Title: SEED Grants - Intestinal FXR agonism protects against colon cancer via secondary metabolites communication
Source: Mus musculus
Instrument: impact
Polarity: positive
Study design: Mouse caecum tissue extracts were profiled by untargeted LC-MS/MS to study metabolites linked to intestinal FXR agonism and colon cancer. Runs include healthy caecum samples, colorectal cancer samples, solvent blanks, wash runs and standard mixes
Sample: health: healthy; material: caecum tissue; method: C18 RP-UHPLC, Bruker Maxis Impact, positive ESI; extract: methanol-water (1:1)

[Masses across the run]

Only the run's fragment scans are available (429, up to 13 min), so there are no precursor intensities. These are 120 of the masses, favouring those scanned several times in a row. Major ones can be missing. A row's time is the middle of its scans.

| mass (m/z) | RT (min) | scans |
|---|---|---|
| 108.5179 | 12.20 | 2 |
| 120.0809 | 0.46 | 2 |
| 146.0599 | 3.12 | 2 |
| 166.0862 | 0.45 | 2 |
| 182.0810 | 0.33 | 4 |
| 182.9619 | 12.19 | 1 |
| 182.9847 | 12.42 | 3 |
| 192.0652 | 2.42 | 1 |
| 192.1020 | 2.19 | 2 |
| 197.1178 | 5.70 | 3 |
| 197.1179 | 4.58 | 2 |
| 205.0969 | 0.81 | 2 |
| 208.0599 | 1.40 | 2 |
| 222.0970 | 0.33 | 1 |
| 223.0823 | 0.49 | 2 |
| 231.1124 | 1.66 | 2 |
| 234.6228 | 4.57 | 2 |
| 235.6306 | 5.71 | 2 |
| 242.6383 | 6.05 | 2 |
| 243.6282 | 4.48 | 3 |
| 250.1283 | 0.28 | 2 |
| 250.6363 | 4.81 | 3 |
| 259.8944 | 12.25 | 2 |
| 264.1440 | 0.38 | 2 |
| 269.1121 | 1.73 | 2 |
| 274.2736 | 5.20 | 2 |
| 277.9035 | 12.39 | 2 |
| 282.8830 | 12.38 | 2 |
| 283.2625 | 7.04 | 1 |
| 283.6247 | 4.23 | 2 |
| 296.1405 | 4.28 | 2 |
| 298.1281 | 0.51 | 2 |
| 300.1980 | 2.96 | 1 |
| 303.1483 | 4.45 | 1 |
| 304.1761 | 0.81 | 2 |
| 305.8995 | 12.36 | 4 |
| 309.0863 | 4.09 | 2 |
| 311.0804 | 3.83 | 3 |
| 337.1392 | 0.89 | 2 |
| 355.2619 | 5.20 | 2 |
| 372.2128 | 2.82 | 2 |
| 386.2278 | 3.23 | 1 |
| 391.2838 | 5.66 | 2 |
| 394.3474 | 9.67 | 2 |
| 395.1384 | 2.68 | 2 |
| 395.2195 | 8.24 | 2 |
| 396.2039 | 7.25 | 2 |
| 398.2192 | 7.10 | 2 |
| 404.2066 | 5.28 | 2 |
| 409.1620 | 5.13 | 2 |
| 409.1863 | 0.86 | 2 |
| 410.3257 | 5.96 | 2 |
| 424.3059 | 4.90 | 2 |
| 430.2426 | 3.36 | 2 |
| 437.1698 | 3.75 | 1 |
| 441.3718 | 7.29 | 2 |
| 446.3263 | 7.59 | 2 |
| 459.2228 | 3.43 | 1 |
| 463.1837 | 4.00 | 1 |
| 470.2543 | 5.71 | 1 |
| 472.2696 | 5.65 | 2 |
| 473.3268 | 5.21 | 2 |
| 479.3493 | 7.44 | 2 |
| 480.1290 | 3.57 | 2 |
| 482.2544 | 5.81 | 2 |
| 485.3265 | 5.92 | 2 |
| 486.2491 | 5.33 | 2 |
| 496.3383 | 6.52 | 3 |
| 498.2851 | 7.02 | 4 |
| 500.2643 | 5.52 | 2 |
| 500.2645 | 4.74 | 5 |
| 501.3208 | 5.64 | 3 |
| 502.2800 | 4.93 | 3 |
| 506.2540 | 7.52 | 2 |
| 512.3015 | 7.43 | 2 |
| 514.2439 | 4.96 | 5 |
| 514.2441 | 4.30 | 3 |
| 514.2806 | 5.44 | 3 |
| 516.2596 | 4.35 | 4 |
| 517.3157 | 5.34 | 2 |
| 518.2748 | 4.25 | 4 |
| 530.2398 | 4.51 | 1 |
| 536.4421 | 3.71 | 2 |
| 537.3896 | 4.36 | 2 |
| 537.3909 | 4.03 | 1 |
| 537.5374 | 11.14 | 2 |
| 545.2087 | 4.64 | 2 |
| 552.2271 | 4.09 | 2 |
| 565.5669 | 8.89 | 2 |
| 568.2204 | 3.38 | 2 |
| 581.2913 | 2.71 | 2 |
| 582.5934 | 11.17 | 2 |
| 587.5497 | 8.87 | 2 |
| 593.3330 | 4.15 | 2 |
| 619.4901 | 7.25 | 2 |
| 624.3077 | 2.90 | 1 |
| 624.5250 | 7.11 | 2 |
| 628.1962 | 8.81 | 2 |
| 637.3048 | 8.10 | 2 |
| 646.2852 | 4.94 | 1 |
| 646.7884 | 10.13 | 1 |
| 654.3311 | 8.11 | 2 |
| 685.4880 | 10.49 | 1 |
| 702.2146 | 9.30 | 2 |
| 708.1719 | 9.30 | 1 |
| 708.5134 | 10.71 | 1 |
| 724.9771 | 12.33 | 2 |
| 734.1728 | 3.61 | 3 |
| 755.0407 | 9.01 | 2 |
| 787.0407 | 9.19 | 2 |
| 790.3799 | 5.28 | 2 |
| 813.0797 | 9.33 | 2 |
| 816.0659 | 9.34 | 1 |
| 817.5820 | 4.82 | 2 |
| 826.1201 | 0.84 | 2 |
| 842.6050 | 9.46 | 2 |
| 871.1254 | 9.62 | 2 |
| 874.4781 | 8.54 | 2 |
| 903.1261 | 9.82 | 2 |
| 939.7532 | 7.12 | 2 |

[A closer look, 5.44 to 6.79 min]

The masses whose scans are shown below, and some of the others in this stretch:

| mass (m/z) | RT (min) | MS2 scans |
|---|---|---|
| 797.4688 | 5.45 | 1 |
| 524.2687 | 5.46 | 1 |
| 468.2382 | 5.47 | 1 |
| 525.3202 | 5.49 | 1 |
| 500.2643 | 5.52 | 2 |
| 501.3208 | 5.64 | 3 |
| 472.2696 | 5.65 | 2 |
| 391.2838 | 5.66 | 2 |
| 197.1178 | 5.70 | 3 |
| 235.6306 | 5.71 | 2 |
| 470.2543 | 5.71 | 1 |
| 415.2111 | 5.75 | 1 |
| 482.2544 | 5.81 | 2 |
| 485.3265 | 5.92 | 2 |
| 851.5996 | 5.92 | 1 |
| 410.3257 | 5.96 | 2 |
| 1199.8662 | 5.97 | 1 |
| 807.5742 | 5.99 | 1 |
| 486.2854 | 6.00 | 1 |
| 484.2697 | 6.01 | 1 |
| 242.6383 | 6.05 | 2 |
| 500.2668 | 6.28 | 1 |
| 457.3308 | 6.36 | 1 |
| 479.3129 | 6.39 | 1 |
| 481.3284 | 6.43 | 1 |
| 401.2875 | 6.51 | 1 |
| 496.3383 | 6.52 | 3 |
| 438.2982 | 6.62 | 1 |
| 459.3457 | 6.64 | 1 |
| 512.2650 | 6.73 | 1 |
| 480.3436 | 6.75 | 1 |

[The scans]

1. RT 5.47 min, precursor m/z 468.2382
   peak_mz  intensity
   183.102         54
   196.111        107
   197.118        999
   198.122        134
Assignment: Ranked ion formulas (unconfirmed): C22H39NNaO6S+, score 0.21. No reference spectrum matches.

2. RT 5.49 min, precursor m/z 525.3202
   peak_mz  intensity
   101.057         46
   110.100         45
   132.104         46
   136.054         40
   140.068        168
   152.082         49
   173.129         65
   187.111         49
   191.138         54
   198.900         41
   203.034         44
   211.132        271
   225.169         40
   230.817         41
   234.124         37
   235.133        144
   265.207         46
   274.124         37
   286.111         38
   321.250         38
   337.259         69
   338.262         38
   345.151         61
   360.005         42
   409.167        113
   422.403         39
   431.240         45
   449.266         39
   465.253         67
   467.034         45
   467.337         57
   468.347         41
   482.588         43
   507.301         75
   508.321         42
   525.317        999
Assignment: Ion formula probably C30H46NaO6+. This scan alone may not settle the call.

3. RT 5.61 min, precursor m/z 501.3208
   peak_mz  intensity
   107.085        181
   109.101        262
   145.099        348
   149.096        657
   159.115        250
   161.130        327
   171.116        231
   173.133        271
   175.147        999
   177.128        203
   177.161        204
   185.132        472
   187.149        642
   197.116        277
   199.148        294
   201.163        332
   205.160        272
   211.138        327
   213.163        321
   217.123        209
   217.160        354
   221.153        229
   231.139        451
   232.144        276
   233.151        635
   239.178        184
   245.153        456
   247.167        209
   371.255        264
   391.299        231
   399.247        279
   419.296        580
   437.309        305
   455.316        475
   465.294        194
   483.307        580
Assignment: Ion formula C30H45O6+; adduct and structure open.
Peaks: 455.316: C29H43O4+ (CH2O2 lost); 419.296: C29H39O2+; 391.299: C28H39O+; 245.153: C16H21O2+; 221.153: C14H21O2+; 217.123: C14H17O2+; 213.163: C16H21+; 201.163: C15H21+; 199.148: C15H19+; 197.116: C11H17O3+; 187.149: C14H19+; 185.132: C14H17+; 177.128: C12H17O+; 175.147: C13H19+; 173.133: C13H17+; 171.116: C13H15+; 149.096: C10H13O+; 109.101: C8H13+; 107.085: C8H11+

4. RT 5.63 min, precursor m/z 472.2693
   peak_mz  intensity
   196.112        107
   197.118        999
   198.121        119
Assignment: Ion formula probably C27H38NO6+. This scan alone may not settle the call.
Peaks: 197.118: C11H17O3+; 196.112: C14H14N+
Structure candidates for C27H34O6 [M+NH4]+, most likely first: C=C1CCC2C(C)(CO)C(O)CCC2(C)C1CC=C1C(=O)OCC1OC(=O)c1ccccc1, p=0.17; other, p=0.83

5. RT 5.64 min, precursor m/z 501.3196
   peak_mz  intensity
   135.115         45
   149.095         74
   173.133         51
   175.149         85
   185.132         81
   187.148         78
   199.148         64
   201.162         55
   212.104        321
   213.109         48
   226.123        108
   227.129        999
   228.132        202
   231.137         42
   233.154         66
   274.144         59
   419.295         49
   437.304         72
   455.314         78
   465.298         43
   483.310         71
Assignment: Ion C30H45O6+, likely [M+H]+ of C30H44O6; structure open.
Peaks: 483.310: C30H43O5+ (H2O lost); 465.298: C30H41O4+ (2 H2O lost); 455.314: C29H43O4+ (CH2O2 lost); 437.304: C29H41O3+ (CH2O2 + H2O lost); 419.295: C29H39O2+; 233.154: C15H21O2+; 227.129: C12H19O4+; 212.104: C11H16O4+•; 199.148: C15H19+; 187.148: C14H19+; 185.132: C14H17+; 175.149: C13H19+; 173.133: C13H17+; 149.095: C10H13O+

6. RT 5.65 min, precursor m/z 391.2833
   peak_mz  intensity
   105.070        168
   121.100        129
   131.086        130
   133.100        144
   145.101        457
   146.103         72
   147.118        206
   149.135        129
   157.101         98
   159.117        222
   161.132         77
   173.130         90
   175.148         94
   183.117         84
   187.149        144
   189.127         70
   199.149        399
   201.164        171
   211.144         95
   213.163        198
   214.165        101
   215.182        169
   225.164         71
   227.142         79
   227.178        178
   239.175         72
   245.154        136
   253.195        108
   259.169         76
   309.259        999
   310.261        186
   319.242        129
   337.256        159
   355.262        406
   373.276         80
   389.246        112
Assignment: [M+H]+ of C24H38O4; best candidate, uncertain: 12-Ketolithocholic acid, CC(CCC(=O)O)C1CCC2C3CCC4CC(O)CCC4(C)C3CC(=O)C12C. Likely class: Steroids and steroid derivatives.
Peaks: 355.262: C24H35O2+ (2 H2O lost); 319.242: C24H31+; 259.169: C17H23O2+; 245.154: C16H21O2+; 227.178: C17H23+; 213.163: C16H21+; 201.164: C15H21+; 199.149: C15H19+; 189.127: C13H17O+; 187.149: C14H19+; 183.117: C14H15+; 175.148: C13H19+; 161.132: C12H17+; 159.117: C12H15+; 157.101: C12H13+; 145.101: C11H13+; 131.086: C10H11+; 105.070: C8H9+
Structure candidates for C24H38O4 [M+H]+, most likely first: 12-Ketolithocholic acid, CC(CCC(=O)O)C1CCC2C3CCC4CC(O)CCC4(C)C3CC(=O)C12C, p=0.54; CC(CC(O)C(=O)O)C1CCC2C3CCC4CCCCC4(C)C3CC(=O)C12C, p=0.05; 7beta-Hydroxy-12-oxo-5beta-cholan-24-oic Acid, CC(CCC(=O)O)C1CCC2C3C(O)CC4CCCCC4(C)C3CC(=O)C12C, p=0.04; other, p=0.37

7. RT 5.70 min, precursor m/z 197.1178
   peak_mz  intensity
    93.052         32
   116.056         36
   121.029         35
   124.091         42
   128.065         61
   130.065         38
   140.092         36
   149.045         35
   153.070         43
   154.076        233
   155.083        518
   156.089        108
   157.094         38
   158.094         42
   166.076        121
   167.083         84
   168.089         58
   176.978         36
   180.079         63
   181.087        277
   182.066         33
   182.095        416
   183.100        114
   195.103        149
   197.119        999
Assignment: Mass differences fit CH5N to 166.076. By mass alone: 130.065 C9H8N+. No formula scored well. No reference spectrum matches.

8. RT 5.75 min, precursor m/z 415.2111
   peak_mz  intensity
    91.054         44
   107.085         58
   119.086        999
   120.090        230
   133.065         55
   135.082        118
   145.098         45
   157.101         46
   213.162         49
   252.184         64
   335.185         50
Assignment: Ion formula C24H31O6+; adduct and structure open.
Peaks: 335.185: C19H27O5+ (C5H4O lost); 157.101: C12H13+; 133.065: C9H9O+; 119.086: C9H11+; 107.085: C8H11+; 91.054: C7H7+
Structure candidates, most likely first: Gelomulide O, CC(=O)OC1CC(OC(C)=O)C2(C)C(CCC34OC3C3=C(C)C(=O)OC3CC42)C1(C)C as [M+H-H2O]+, p=0.22; CCc1ccc(C2OC3COC(c4ccc(CC)cc4)OC3C(C(O)CO)O2)cc1 as [M+H]+, p=0.11; Dimethyldibenzylidene sorbitol, Cc1ccc(C2OC3COC(c4ccc(C)c(C)c4)OC3C(C(O)CO)O2)cc1C as [M+H]+, p=0.11; other, p=0.56

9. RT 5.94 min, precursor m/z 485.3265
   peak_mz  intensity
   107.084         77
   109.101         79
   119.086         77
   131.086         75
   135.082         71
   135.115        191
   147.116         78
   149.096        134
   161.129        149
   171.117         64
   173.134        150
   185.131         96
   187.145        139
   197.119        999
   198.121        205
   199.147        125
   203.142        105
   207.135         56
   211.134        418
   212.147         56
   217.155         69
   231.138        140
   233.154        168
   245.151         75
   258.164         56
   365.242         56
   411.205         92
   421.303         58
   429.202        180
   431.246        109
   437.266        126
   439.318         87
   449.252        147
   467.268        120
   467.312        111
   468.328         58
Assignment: Ion formula C30H45O5+; adduct and structure open.

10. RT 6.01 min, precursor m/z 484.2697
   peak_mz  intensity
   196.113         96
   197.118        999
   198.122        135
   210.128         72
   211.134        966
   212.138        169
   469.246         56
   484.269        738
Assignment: Ion formula probably C31H35N2O3+. What was isolated is the M+1 isotope of that ion.

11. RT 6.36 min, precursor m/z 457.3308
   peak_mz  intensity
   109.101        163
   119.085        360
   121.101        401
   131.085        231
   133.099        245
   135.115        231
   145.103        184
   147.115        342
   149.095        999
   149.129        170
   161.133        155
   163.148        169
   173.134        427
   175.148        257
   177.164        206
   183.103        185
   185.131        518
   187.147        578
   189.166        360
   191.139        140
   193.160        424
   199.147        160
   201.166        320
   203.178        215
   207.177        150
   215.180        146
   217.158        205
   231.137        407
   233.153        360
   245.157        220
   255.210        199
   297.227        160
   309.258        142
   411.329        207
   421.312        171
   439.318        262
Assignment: Ion formula C29H45O4+; adduct and structure open. This scan alone may not settle the call.

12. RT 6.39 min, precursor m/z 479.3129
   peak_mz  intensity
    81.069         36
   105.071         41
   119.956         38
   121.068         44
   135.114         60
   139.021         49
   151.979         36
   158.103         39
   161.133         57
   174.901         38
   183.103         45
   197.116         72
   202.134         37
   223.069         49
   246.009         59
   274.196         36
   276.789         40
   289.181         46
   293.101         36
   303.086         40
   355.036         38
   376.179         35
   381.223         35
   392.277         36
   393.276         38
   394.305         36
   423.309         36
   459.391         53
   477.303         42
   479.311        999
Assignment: Ion formula probably C29H44NaO4+. This scan alone may not settle the call.

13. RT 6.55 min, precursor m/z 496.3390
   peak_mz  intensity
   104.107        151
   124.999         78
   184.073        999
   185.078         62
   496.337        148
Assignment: Lipid: LPC 16:0 (C24H50NO7P, [M+H]+).
Peaks: 496.337: C24H51NO7P+ precursor; 184.073: C5H15NO4P+; 124.999: C2H6O4P+; 104.107: C5H14NO+

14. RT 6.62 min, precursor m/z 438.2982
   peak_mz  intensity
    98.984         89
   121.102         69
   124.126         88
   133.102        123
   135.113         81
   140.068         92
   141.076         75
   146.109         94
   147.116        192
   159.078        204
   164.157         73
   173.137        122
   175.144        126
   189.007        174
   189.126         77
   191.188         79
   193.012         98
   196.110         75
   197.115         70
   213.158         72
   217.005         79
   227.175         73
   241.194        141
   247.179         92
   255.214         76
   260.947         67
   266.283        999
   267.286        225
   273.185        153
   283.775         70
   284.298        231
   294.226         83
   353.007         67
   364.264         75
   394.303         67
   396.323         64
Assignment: Probably LPE O-16:1, C21H44NO6P, as [M+H]+. This scan alone may not settle the call.
Peaks: 273.185: C18H25O2+; 266.283: C18H36N+; 241.194: C18H25+; 196.110: C7H19NO3P+; 147.116: C11H15+; 121.102: C9H13+; 98.984: H4O4P+

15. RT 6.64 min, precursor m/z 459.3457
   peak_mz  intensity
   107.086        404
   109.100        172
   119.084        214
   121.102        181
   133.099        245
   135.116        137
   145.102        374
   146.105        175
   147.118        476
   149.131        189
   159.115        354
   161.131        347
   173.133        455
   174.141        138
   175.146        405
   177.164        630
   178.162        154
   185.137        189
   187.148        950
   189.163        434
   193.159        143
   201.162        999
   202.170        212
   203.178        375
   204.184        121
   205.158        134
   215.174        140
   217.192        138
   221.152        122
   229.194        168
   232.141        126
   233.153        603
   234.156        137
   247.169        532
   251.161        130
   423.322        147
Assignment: Ion formula C29H47O4+; adduct and structure open. This scan alone may not settle the call.

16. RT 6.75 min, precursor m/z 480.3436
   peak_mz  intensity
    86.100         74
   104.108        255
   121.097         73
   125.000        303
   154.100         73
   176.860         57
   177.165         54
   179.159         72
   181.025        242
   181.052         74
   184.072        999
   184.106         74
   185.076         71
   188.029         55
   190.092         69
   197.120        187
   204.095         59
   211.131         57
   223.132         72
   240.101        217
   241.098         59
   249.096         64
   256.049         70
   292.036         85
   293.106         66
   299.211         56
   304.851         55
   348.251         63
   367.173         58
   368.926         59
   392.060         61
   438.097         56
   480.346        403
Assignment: Ion formula C24H51NO6P+; adduct and structure open. This scan alone may not settle the call.

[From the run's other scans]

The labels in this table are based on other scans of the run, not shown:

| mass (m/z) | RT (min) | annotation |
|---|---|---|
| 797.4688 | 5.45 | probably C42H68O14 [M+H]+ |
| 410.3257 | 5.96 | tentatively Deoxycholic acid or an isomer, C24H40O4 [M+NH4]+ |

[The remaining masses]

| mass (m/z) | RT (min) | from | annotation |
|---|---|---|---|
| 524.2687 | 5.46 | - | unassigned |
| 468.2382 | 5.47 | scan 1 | unassigned |
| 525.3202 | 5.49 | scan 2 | tentatively C30H46NaO6+ |
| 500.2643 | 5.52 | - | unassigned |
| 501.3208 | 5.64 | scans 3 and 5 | probably C30H44O6 [M+H]+ |
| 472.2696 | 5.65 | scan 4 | tentatively C27H38NO6+ |
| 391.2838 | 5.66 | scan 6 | tentatively 12-Ketolithocholic acid, C24H38O4 [M+H]+ |
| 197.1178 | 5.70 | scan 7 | unassigned |
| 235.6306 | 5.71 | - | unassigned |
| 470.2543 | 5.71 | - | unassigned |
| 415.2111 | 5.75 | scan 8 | C24H31O6+ |
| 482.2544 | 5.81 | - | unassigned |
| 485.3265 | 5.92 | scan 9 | probably C30H45O5+ |
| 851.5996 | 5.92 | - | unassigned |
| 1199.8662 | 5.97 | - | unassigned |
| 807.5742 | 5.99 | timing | probably [2M+Na]+ of the molecule that gives 410.3257 (tentatively Deoxycholic acid or an isomer) |
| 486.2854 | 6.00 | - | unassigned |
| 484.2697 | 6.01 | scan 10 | perhaps an isotope peak of C31H35N2O3+ |
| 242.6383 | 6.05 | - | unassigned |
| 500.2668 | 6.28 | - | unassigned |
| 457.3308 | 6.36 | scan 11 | probably C29H45O4+ |
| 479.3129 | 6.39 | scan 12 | tentatively C29H44NaO4+ |
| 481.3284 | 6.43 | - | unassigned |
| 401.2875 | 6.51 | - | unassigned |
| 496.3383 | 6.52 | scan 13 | LPC 16:0, C24H50NO7P [M+H]+ |
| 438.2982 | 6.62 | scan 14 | likely LPE O-16:1, C21H44NO6P [M+H]+ |
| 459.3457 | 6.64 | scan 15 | probably C29H47O4+ |
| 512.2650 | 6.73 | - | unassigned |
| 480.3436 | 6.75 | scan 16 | probably C24H51NO6P+ |

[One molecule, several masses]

- At 5.96 min, 2 masses probably come from one molecule, tentatively Deoxycholic acid or an isomer (C24H40O4): 410.3257 [M+NH4]+ and 807.5742 [2M+Na]+.